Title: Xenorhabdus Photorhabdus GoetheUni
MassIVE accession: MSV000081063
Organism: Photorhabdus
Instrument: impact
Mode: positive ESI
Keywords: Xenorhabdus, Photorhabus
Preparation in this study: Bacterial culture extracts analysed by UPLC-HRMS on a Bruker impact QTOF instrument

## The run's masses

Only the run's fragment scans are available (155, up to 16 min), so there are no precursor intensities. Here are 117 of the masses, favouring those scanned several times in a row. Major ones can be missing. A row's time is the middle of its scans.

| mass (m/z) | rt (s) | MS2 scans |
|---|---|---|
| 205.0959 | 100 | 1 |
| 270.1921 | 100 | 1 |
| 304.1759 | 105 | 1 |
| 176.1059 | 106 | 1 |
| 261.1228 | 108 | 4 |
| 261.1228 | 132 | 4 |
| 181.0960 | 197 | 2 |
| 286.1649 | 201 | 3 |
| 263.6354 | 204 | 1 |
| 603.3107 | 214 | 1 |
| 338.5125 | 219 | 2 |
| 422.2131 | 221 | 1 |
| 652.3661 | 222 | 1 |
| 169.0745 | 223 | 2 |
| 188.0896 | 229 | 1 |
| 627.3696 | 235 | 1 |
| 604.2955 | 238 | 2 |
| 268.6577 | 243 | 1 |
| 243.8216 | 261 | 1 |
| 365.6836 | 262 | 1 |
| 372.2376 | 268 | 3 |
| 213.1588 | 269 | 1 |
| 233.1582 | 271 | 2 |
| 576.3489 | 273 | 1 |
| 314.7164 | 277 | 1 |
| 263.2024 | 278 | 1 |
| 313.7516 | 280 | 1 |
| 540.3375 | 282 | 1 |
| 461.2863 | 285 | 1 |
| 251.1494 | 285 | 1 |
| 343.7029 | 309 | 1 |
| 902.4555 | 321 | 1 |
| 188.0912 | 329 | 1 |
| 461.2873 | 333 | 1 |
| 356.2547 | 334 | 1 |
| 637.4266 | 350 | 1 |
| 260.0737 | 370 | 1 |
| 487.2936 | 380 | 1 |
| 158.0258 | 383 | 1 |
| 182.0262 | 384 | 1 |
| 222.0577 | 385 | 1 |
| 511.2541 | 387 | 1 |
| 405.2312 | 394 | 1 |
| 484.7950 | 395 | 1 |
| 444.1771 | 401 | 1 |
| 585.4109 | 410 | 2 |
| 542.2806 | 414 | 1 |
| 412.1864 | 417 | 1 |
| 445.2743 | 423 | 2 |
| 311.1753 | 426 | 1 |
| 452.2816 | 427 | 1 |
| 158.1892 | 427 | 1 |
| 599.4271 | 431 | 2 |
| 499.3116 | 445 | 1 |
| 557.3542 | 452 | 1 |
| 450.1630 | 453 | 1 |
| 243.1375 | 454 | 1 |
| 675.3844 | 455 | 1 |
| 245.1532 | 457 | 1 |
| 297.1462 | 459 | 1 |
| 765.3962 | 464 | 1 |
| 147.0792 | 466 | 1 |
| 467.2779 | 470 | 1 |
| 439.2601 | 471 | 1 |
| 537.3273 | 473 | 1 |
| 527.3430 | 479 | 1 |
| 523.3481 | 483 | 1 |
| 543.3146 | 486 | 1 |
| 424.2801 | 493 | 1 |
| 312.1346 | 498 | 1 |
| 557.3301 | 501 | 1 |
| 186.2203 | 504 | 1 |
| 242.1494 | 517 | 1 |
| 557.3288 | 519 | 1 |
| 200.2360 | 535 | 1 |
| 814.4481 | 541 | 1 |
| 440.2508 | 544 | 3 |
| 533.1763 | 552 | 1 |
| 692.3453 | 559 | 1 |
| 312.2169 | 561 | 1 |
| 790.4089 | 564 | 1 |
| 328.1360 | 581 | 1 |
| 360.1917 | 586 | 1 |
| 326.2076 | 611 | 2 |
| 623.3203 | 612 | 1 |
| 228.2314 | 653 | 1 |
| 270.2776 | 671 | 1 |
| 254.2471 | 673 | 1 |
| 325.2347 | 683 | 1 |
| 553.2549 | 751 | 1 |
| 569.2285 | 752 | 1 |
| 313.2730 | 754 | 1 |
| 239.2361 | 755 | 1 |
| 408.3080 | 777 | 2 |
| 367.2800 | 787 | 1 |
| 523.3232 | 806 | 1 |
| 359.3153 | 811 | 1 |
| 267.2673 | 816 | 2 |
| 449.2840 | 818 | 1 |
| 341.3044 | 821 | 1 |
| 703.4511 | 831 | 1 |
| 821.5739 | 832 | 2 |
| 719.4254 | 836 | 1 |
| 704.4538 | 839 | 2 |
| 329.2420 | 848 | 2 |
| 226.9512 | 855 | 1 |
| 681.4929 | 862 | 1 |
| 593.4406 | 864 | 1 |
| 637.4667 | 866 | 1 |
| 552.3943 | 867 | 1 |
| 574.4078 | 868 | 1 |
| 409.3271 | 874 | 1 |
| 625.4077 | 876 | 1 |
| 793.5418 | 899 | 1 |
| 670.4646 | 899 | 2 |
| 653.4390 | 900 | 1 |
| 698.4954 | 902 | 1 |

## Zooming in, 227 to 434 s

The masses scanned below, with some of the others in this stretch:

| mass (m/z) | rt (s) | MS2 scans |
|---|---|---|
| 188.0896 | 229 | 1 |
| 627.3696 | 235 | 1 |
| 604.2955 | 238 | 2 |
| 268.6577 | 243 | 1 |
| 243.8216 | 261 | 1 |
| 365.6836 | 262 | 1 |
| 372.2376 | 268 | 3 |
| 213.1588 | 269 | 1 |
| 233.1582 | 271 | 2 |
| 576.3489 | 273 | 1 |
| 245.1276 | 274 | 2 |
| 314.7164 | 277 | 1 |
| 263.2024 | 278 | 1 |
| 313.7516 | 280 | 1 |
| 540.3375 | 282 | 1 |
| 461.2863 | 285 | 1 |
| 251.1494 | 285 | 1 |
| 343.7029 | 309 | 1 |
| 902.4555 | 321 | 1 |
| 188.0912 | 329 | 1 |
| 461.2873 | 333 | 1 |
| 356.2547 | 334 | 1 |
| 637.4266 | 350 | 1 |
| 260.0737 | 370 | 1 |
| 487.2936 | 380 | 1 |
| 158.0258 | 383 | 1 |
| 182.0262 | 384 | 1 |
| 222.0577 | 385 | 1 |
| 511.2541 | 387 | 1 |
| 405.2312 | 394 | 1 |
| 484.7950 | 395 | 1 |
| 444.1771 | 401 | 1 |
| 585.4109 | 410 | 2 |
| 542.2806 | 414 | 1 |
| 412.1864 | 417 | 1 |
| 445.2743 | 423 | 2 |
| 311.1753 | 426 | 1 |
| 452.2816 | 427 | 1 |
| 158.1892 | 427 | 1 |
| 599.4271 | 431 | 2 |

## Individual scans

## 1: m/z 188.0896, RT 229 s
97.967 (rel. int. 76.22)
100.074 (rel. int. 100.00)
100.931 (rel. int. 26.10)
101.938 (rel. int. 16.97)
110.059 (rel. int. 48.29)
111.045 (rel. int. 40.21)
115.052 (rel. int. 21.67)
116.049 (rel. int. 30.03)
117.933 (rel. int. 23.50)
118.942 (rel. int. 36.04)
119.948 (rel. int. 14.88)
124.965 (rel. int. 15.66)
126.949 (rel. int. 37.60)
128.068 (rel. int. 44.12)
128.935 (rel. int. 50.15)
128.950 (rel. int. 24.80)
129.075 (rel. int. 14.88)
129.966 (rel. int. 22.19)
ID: Tentative composition C8H14NO4+. This scan alone may not settle the call. Much of the strong signal is not assigned to this ion.

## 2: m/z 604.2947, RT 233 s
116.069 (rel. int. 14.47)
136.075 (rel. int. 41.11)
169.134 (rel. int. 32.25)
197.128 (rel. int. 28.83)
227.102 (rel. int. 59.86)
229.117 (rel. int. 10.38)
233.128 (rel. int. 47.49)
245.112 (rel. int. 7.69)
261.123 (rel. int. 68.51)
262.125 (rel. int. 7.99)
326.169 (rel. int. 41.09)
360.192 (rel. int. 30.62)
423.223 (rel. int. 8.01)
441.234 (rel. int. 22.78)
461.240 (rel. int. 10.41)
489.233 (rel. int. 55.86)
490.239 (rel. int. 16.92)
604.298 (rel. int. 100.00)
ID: [M+H]+ of C29H41N5O9; probably beta-casochemotide-1, CC(C)C(NC(=O)C1CCCN1C(=O)C(N)Cc1ccc(O)cc1)C(=O)NC(CCC(=O)O)C(=O)N1CCCC1C(=O)O or a near isomer. (p = 0.74).
Peak formulas, by exact mass: 116.069: C5H10NO2+ | 136.075: C8H10NO+ | 169.134: C9H17N2O+ | 197.128: C10H17N2O2+ | 229.117: C10H17N2O4+ | 489.233: C24H33N4O7+ | 604.298: C29H42N5O9+ (precursor)

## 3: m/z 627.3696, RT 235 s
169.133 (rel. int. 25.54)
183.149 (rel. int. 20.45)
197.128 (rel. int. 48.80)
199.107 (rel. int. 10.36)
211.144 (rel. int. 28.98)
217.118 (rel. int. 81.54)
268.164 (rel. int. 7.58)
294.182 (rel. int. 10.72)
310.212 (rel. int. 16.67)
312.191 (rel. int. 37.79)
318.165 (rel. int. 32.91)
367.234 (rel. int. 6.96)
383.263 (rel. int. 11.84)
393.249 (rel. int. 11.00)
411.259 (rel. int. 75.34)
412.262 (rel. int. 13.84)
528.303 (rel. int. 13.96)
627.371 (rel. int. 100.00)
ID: Tentatively CCC(C)C(NC(=O)C1CCCN1C(=O)C(N)C(C)C)C(=O)NC(C(=O)N1CCCC1C(=O)NC(C(=O)O)C(C)O)C(C)O or a related isomer (C29H50N6O9, [M+H]+). (p = 0.52).
Peak formulas, by exact mass: 169.133: C9H17N2O+ | 183.149: C10H19N2O+ | 197.128: C10H17N2O2+ | 199.107: C9H15N2O3+ | 211.144: C11H19N2O2+ | 268.164: C13H22N3O3+ | 294.182: C20H24NO+ | 367.234: C18H31N4O4+ | 528.303: C24H42N5O8+ | 627.371: C29H51N6O9+ (precursor)
Candidates for C29H50N6O9 [M+H]+, with the chance of each: CCC(C)C(NC(=O)C1CCCN1C(=O)C(N)C(C)C)C(=O)NC(C(=O)N1CCCC1C(=O)NC(C(=O)O)C(C)O)C(C)O 38% | CC(C)CC(NC(=O)C1CCCN1C(=O)C(N)C(C)C)C(=O)NC(C(=O)N1CCCC1C(=O)NC(C(=O)O)C(C)O)C(C)O (in silico) 4% | not listed 58%

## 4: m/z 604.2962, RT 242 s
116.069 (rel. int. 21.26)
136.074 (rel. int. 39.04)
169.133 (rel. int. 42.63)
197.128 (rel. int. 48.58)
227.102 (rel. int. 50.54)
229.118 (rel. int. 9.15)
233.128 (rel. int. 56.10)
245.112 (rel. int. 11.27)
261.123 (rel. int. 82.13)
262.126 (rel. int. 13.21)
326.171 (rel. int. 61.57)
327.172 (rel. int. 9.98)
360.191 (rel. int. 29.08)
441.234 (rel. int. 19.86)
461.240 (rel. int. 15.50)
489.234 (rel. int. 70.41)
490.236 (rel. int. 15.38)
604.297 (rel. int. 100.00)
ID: [M+H]+ of C29H41N5O9; probably beta-casochemotide-1, CC(C)C(NC(=O)C1CCCN1C(=O)C(N)Cc1ccc(O)cc1)C(=O)NC(CCC(=O)O)C(=O)N1CCCC1C(=O)O or a near isomer. (p = 0.74).
Peak formulas, by exact mass: 116.069: C5H10NO2+ | 136.074: C8H10NO+ | 169.133: C9H17N2O+ | 197.128: C10H17N2O2+ | 489.234: C24H33N4O7+ | 604.297: C29H42N5O9+ (precursor)

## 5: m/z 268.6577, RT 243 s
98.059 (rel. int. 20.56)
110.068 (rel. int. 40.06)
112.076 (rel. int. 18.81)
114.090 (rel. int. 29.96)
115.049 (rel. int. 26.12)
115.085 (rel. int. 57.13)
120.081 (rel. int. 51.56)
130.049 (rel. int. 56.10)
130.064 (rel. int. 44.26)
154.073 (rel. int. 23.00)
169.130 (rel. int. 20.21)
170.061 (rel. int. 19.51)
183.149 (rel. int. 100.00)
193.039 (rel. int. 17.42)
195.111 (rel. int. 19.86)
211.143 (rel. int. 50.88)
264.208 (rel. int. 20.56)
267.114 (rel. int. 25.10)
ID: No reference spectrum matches. No confident formula.

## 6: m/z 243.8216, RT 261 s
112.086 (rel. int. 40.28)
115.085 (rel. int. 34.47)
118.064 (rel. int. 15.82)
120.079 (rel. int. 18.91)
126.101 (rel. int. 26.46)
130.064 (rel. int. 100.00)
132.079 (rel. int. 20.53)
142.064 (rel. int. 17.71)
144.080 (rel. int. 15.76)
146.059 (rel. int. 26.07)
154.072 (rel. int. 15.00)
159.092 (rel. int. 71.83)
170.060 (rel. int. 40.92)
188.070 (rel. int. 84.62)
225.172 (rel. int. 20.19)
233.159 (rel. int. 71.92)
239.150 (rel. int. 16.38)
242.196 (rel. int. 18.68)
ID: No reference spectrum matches. No confident formula.

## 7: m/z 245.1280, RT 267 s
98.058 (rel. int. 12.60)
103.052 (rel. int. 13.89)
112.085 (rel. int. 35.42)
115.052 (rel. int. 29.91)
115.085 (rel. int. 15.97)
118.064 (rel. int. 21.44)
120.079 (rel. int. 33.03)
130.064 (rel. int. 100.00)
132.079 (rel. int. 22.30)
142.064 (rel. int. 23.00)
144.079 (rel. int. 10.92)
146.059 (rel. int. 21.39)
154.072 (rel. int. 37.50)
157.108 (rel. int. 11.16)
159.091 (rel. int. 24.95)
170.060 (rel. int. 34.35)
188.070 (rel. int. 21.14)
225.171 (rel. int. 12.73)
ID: Likely formula C14H16N2O2 ([M+H]+, ion C14H17N2O2+). (p = 0.94).
Peak formulas, by exact mass: 98.058: C5H8NO+ | 103.052: C8H7+ | 115.052: C9H7+ | 115.085: C5H11N2O+ | 118.064: C8H8N+ | 120.079: C8H10N+ | 130.064: C9H8N+ | 132.079: C9H10N+ | 142.064: C10H8N+ | 144.079: C10H10N+ | 146.059: C9H8NO+ | 159.091: C10H11N2+ | 170.060: C11H8NO+ | 188.070: C11H10NO2+
Candidates for C14H16N2O2 [M+H]+, with the chance of each: cyclo(L-Phe-D-Pro), O=C1NC(Cc2ccccc2)C(=O)N2CCCC12 13% | not listed 87%

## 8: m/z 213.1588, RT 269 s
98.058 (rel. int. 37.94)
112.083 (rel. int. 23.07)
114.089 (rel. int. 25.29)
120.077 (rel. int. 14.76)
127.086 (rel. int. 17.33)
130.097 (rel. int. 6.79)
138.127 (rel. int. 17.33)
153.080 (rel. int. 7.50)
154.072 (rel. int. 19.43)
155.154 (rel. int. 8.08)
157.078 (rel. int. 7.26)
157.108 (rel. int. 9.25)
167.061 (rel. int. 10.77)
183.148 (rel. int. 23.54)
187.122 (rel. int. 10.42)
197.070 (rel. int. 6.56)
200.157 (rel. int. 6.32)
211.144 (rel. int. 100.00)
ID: Tentative composition C11H21N2O2+.

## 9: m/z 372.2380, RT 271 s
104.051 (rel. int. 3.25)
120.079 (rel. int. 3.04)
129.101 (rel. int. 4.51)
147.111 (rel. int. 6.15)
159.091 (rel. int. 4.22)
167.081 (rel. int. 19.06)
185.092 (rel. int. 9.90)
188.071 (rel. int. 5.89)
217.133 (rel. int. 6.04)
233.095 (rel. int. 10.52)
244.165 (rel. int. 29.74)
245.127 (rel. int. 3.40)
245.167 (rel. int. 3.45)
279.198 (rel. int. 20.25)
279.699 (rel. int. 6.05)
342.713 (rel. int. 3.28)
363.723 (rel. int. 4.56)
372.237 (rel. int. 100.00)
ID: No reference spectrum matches. No confident formula.

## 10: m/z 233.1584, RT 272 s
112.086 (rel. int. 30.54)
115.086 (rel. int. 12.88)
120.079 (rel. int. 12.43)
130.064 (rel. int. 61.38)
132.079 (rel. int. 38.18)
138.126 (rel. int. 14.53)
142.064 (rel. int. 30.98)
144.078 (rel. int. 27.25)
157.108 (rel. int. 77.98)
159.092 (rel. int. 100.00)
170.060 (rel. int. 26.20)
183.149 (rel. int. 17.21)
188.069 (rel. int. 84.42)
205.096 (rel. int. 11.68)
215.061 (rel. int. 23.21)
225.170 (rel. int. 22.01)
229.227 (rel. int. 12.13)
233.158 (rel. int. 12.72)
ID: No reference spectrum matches. No confident formula. By mass alone: 115.086 C5H11N2O+.

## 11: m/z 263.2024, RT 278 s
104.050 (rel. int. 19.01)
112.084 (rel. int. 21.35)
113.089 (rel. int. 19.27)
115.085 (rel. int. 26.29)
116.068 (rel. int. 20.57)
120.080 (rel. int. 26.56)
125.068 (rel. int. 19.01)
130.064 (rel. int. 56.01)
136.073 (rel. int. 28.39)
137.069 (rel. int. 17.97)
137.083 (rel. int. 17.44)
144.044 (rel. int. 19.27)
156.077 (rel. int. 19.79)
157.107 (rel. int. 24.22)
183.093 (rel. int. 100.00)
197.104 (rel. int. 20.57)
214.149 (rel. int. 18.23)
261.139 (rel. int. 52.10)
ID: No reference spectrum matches. No confident formula. By mass alone: 116.068 C5H10NO2+.

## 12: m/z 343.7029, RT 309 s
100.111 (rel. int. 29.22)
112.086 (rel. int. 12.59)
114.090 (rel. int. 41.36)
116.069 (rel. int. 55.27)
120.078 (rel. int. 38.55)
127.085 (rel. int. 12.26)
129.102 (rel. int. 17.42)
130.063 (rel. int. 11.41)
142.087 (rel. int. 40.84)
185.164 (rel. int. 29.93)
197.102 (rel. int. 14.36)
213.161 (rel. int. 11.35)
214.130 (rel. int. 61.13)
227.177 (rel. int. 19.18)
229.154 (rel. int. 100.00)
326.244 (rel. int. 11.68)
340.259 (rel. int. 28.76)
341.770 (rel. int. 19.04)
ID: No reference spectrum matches. No confident formula. By mass alone: 142.087 C7H12NO2+, 116.069 C5H10NO2+, 100.111 C6H14N+.

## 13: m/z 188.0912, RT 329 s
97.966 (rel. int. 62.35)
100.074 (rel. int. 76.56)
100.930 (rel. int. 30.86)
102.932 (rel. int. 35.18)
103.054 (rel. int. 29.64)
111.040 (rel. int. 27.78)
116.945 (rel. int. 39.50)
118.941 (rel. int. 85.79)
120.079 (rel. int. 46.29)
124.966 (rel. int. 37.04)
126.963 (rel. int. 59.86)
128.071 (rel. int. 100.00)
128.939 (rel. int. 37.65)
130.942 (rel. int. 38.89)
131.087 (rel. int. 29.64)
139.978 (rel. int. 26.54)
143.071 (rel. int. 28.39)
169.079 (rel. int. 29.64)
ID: Tentative composition C8H14NO4+. Much of the strong signal is not assigned to this ion.

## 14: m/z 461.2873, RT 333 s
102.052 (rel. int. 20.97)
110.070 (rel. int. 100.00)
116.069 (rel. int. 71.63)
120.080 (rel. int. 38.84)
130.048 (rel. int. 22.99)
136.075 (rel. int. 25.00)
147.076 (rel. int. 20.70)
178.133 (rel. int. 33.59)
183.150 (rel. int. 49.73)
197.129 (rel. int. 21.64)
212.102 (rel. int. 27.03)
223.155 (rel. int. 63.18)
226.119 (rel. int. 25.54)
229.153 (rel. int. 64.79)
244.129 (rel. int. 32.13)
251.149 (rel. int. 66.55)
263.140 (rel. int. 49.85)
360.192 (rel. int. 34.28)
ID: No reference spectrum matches. Ranked ion formulas (unconfirmed): C28H37N4O2+ 0.08. By mass alone: 116.069 C5H10NO2+, 102.052 C4H8NO2+.

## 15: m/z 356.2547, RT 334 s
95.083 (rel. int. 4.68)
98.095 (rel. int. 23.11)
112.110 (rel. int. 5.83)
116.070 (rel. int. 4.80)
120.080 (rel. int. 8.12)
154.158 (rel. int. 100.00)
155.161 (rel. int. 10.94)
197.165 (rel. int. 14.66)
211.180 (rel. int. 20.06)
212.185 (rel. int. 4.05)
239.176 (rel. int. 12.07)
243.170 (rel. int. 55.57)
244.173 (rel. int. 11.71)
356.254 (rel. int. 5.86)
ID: Likely formula C18H33N3O4 ([M+H]+, ion C18H34N3O4+). (p = 0.76). Class: Carboxylic acids and derivatives.
Peak formulas, by exact mass: 95.083: C7H11+ | 98.095: C6H12N+ | 112.110: C7H14N+ | 116.070: C5H10NO2+ | 120.080: C8H10N+ | 154.158: C10H20N+ | 197.165: C11H21N2O+ | 211.180: C12H23N2O+ | 239.176: C13H23N2O2+ | 356.254: C18H34N3O4+ (precursor)

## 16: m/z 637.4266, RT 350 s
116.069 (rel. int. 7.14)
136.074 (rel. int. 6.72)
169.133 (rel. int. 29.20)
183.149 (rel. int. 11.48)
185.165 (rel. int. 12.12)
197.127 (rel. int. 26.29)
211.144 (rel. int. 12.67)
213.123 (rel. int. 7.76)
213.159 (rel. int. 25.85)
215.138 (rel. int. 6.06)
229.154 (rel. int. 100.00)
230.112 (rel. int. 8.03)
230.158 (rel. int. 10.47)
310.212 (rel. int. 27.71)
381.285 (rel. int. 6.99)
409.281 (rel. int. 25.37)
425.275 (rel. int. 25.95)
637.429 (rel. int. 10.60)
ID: Likely formula C32H56N6O7 ([M+H]+, ion C32H57N6O7+). (p = 0.84).
Peak formulas, by exact mass: 116.069: C5H10NO2+ | 136.074: C8H10NO+ | 169.133: C9H17N2O+ | 183.149: C10H19N2O+ | 185.165: C10H21N2O+ | 197.127: C10H17N2O2+ | 215.138: C10H19N2O3+ | 230.112: C9H16N3O4+ | 409.281: C21H37N4O4+ | 425.275: C21H37N4O5+ | 637.429: C32H57N6O7+ (precursor)

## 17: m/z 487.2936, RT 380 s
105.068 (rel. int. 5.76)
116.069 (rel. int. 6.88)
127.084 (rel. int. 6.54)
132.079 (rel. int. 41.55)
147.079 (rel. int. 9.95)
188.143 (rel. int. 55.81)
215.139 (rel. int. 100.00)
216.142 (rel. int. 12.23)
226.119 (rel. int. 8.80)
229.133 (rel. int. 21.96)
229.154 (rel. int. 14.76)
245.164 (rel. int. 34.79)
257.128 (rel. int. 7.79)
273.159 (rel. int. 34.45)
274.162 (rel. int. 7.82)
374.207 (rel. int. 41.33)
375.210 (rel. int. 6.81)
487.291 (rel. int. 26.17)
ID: Likely formula C26H38N4O5 ([M+H]+, ion C26H39N4O5+). (p = 0.76).
Peak formulas, by exact mass: 105.068: C8H9+ | 116.069: C5H10NO2+ | 127.084: C6H11N2O+ | 132.079: C9H10N+ | 147.079: C10H11O+ | 188.143: C13H18N+ | 229.133: C14H17N2O+ | 245.164: C15H21N2O+ | 273.159: C16H21N2O2+ | 487.291: C26H39N4O5+ (precursor)

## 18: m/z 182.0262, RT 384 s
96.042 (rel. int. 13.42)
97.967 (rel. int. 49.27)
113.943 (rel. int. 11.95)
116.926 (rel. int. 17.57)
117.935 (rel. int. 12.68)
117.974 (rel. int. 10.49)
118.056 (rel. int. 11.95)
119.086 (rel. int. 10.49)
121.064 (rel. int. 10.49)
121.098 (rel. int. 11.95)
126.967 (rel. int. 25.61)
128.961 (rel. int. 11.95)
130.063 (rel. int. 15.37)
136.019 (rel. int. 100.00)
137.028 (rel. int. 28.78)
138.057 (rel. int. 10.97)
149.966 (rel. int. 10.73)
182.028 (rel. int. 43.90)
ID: Tentative composition C8H8NO2S+.

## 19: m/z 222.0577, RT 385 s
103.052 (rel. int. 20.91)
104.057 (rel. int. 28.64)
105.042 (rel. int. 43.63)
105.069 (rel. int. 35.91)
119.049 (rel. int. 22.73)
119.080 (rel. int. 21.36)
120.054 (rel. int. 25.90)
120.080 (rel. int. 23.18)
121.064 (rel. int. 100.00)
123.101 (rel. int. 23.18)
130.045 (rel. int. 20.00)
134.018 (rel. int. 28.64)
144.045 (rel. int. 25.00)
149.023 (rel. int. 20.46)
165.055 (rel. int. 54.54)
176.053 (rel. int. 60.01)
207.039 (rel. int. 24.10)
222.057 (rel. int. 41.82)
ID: Tentative composition C11H12NO2S+.

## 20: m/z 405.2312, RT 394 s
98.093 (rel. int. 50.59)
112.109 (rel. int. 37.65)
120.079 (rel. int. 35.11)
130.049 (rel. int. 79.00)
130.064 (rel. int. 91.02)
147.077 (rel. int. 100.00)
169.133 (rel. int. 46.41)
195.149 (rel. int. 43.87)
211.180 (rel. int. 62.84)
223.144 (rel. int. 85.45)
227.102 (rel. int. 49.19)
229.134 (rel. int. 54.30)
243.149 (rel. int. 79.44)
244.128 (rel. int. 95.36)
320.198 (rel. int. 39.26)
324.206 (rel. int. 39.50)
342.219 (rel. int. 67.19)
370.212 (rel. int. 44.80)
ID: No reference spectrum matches. No confident formula. By mass alone: 112.109 C7H14N+.

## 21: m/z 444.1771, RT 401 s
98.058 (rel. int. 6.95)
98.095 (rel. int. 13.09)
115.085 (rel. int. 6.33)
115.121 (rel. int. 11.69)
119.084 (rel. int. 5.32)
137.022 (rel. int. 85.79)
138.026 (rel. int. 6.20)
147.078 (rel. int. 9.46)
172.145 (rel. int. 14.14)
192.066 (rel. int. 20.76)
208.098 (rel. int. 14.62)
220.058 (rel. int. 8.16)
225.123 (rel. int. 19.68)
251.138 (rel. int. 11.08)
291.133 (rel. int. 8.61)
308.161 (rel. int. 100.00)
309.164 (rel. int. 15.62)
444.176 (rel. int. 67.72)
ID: Likely Photobactin, CC1OC(c2cccc(O)c2O)=NC1C(=O)NCCCCNC(=O)c1cccc(O)c1O (C22H25N3O7, [M+H]+). (p = 0.75).
Peak formulas, by exact mass: 98.058: C5H8NO+ | 98.095: C6H12N+ | 115.085: C5H11N2O+ | 115.121: C6H15N2+ | 119.084: C9H11+ | 137.022: C7H5O3+ (*C(=O)c1cccc(O)c1O) | 147.078: C10H11O+ | 192.066: C10H10NO3+ | 220.058: C11H10NO4+ (*C(=O)C1N=C(c2cccc(O)c2O)OC1C) | 444.176: C22H26N3O7+ (precursor)
Candidates for C22H25N3O7 [M+H]+, with the chance of each: Photobactin, CC1OC(c2cccc(O)c2O)=NC1C(=O)NCCCCNC(=O)c1cccc(O)c1O 75% | not listed 25%

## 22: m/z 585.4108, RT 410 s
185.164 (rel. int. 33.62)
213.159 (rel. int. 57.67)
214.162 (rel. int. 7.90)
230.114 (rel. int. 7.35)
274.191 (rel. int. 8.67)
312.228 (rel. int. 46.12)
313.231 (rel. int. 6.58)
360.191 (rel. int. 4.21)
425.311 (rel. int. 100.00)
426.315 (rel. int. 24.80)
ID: Tentatively Rhabdopeptide 7, CNC(C(=O)NC(C(=O)NC(C(=O)N(C)C(C(=O)NCCc1c[nH]c2ccccc12)C(C)C)C(C)C)C(C)C)C(C)C or a related isomer (C32H52N6O4, [M+H]+). (p = 0.50).
Peak formulas, by exact mass: 185.164: C10H21N2O+ | 274.191: C16H24N3O+ | 360.191: C19H26N3O4+
Candidates for C32H52N6O4 [M+H]+, with the chance of each: Rhabdopeptide 7, CNC(C(=O)NC(C(=O)NC(C(=O)N(C)C(C(=O)NCCc1c[nH]c2ccccc12)C(C)C)C(C)C)C(C)C)C(C)C 13% | not listed 87%

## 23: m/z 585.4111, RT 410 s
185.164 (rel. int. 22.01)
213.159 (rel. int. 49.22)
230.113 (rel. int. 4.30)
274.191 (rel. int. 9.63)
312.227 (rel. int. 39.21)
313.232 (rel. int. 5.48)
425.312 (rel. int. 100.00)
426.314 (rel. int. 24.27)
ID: Tentatively Rhabdopeptide 7, CNC(C(=O)NC(C(=O)NC(C(=O)N(C)C(C(=O)NCCc1c[nH]c2ccccc12)C(C)C)C(C)C)C(C)C)C(C)C or a related isomer (C32H52N6O4, [M+H]+). (p = 0.50).
Peak formulas, by exact mass: 185.164: C10H21N2O+ | 274.191: C16H24N3O+
Candidates for C32H52N6O4 [M+H]+, with the chance of each: Rhabdopeptide 7, CNC(C(=O)NC(C(=O)NC(C(=O)N(C)C(C(=O)NCCc1c[nH]c2ccccc12)C(C)C)C(C)C)C(C)C)C(C)C 13% | not listed 87%

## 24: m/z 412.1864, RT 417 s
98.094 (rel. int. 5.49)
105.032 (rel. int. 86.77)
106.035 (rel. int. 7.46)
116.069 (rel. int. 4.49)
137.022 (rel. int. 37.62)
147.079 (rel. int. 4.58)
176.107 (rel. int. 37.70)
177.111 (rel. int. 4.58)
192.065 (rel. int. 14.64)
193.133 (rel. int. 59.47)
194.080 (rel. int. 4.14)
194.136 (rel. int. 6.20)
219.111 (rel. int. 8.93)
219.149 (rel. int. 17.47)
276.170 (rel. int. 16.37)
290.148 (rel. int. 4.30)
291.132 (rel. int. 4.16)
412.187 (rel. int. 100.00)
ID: Likely formula C22H25N3O5 ([M+H]+, ion C22H26N3O5+). (p = 0.83).
Peak formulas, by exact mass: 98.094: C6H12N+ | 105.032: C7H5O+ | 116.069: C5H10NO2+ | 137.022: C7H5O3+ | 147.079: C10H11O+ | 176.107: C11H14NO+ | 192.065: C10H10NO3+ | 193.133: C11H17N2O+ | 194.080: C10H12NO3+ | 219.111: C12H15N2O2+ | 219.149: C13H19N2O+ | 290.148: C15H20N3O3+ | 412.187: C22H26N3O5+ (precursor)
Candidates for C22H25N3O5 [M+H]+, with the chance of each: CC1OC(c2cccc(O)c2O)=NC1C(=O)NCCCCNC(=O)c1ccccc1 (in silico) 22% | not listed 78%

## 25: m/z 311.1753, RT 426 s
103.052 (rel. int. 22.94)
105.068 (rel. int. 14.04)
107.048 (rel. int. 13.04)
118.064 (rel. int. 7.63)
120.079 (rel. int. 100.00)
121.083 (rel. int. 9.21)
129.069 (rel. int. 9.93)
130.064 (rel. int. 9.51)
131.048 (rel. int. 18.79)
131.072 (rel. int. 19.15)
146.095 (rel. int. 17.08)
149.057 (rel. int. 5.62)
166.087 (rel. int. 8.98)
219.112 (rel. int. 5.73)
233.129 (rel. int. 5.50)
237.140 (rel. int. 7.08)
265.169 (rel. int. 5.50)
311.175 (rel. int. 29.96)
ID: Likely formula C19H22N2O2 ([M+H]+, ion C19H23N2O2+). (p = 0.77). Class: Carboxylic acids and derivatives.
Peak formulas, by exact mass: 103.052: C8H7+ | 105.068: C8H9+ | 107.048: C7H7O+ | 118.064: C8H8N+ | 120.079: C8H10N+ | 129.069: C10H9+ | 130.064: C9H8N+ | 131.048: C9H7O+ | 146.095: C10H12N+ | 149.057: C9H9O2+ | 166.087: C9H12NO2+ | 233.129: C18H17+ | 265.169: C18H21N2+ | 311.175: C19H23N2O2+ (precursor)

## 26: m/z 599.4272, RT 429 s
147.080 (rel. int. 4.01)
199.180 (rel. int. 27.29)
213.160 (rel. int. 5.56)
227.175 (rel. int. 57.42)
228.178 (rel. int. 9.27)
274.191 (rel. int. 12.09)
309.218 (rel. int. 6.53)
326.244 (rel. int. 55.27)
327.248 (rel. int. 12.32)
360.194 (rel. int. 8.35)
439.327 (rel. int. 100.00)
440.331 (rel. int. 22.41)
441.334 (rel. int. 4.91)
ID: Tentatively Rhabdopeptide 8, CNC(C(=O)NC(CC(C)C)C(=O)NC(C(=O)N(C)C(C(=O)NCCc1c[nH]c2ccccc12)C(C)C)C(C)C)C(C)C or a related isomer (C33H54N6O4, [M+H]+). (p = 0.51).
Peak formulas, by exact mass: 147.080: C10H11O+ | 199.180: C11H23N2O+ | 274.191: C16H24N3O+
Candidates for C33H54N6O4 [M+H]+, with the chance of each: Rhabdopeptide 8, CNC(C(=O)NC(CC(C)C)C(=O)NC(C(=O)N(C)C(C(=O)NCCc1c[nH]c2ccccc12)C(C)C)C(C)C)C(C)C 21% | Rhabdopeptide I, CNC(C(=O)NC(C(=O)N(C)C(C(=O)N(C)C(C(=O)NCCc1c[nH]c2ccccc12)C(C)C)C(C)C)C(C)C)C(C)C 5% | CC(C)C(NC(=O)C(C(C)C)N(C)C)C(=O)NC(C(=O)N(C)C(C(=O)NCCc1c[nH]c2ccccc12)C(C)C)C(C)C (in silico) 3% | not listed 71%

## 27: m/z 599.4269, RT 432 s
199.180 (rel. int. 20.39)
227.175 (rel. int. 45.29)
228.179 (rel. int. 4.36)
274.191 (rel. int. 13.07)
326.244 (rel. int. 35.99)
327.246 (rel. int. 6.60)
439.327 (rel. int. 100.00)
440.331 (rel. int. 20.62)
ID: Tentatively Rhabdopeptide 8, CNC(C(=O)NC(CC(C)C)C(=O)NC(C(=O)N(C)C(C(=O)NCCc1c[nH]c2ccccc12)C(C)C)C(C)C)C(C)C or a related isomer (C33H54N6O4, [M+H]+). (p = 0.51).
Peak formulas, by exact mass: 199.180: C11H23N2O+ | 274.191: C16H24N3O+
Candidates for C33H54N6O4 [M+H]+, with the chance of each: Rhabdopeptide 8, CNC(C(=O)NC(CC(C)C)C(=O)NC(C(=O)N(C)C(C(=O)NCCc1c[nH]c2ccccc12)C(C)C)C(C)C)C(C)C 21% | Rhabdopeptide I, CNC(C(=O)NC(C(=O)N(C)C(C(=O)N(C)C(C(=O)NCCc1c[nH]c2ccccc12)C(C)C)C(C)C)C(C)C)C(C)C 5% | CC(C)C(NC(=O)C(C(C)C)N(C)C)C(=O)NC(C(=O)N(C)C(C(=O)NCCc1c[nH]c2ccccc12)C(C)C)C(C)C (in silico) 3% | not listed 71%

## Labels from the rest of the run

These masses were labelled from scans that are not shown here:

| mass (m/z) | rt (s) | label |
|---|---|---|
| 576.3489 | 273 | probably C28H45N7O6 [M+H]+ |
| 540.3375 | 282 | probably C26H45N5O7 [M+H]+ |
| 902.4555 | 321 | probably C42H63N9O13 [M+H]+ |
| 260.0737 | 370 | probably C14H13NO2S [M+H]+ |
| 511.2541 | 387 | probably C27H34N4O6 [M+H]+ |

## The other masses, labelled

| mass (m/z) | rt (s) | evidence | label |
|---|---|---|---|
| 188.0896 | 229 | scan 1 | tentatively C8H14NO4+ (the spectrum may be mixed) |
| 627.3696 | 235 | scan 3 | tentatively CCC(C)C(NC(=O)C1CCCN1C(=O)C(N)C(C)C)C(=O)NC(C(=O)N1CCCC1C(=O)NC(C(=O)O)C(C)O)C(C)O or an isomer, C29H50N6O9 [M+H]+ |
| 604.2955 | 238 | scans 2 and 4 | likely beta-casochemotide-1 or an isomer, C29H41N5O9 [M+H]+ |
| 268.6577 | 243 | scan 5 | unassigned |
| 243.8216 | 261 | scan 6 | unassigned |
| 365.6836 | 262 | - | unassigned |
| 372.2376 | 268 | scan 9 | unassigned |
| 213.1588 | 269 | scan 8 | tentatively C11H21N2O2+ |
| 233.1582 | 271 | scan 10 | unassigned |
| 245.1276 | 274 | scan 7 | probably C14H16N2O2 [M+H]+ |
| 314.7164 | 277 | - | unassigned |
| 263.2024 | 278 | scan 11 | unassigned |
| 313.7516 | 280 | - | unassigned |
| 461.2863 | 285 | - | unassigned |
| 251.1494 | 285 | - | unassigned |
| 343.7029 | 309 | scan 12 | unassigned |
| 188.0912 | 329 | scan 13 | tentatively C8H14NO4+ (the spectrum may be mixed) |
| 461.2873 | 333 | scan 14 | unassigned |
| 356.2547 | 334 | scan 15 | probably C18H33N3O4 [M+H]+ |
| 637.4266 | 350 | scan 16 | probably C32H56N6O7 [M+H]+ |
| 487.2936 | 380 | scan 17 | probably C26H38N4O5 [M+H]+ |
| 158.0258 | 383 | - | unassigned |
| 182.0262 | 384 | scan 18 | tentatively C8H8NO2S+ |
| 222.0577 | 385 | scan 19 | tentatively C11H12NO2S+ |
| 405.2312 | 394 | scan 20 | unassigned |
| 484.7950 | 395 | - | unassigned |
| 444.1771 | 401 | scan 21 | likely Photobactin, C22H25N3O7 [M+H]+ |
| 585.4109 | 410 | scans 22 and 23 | tentatively Rhabdopeptide 7 or an isomer, C32H52N6O4 [M+H]+ |
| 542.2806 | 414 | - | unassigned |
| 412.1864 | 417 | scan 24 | probably C22H25N3O5 [M+H]+ |
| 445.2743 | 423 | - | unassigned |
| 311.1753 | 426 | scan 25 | probably C19H22N2O2 [M+H]+ |
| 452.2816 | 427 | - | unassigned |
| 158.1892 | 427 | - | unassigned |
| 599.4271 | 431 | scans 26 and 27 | tentatively Rhabdopeptide 8 or an isomer, C33H54N6O4 [M+H]+ |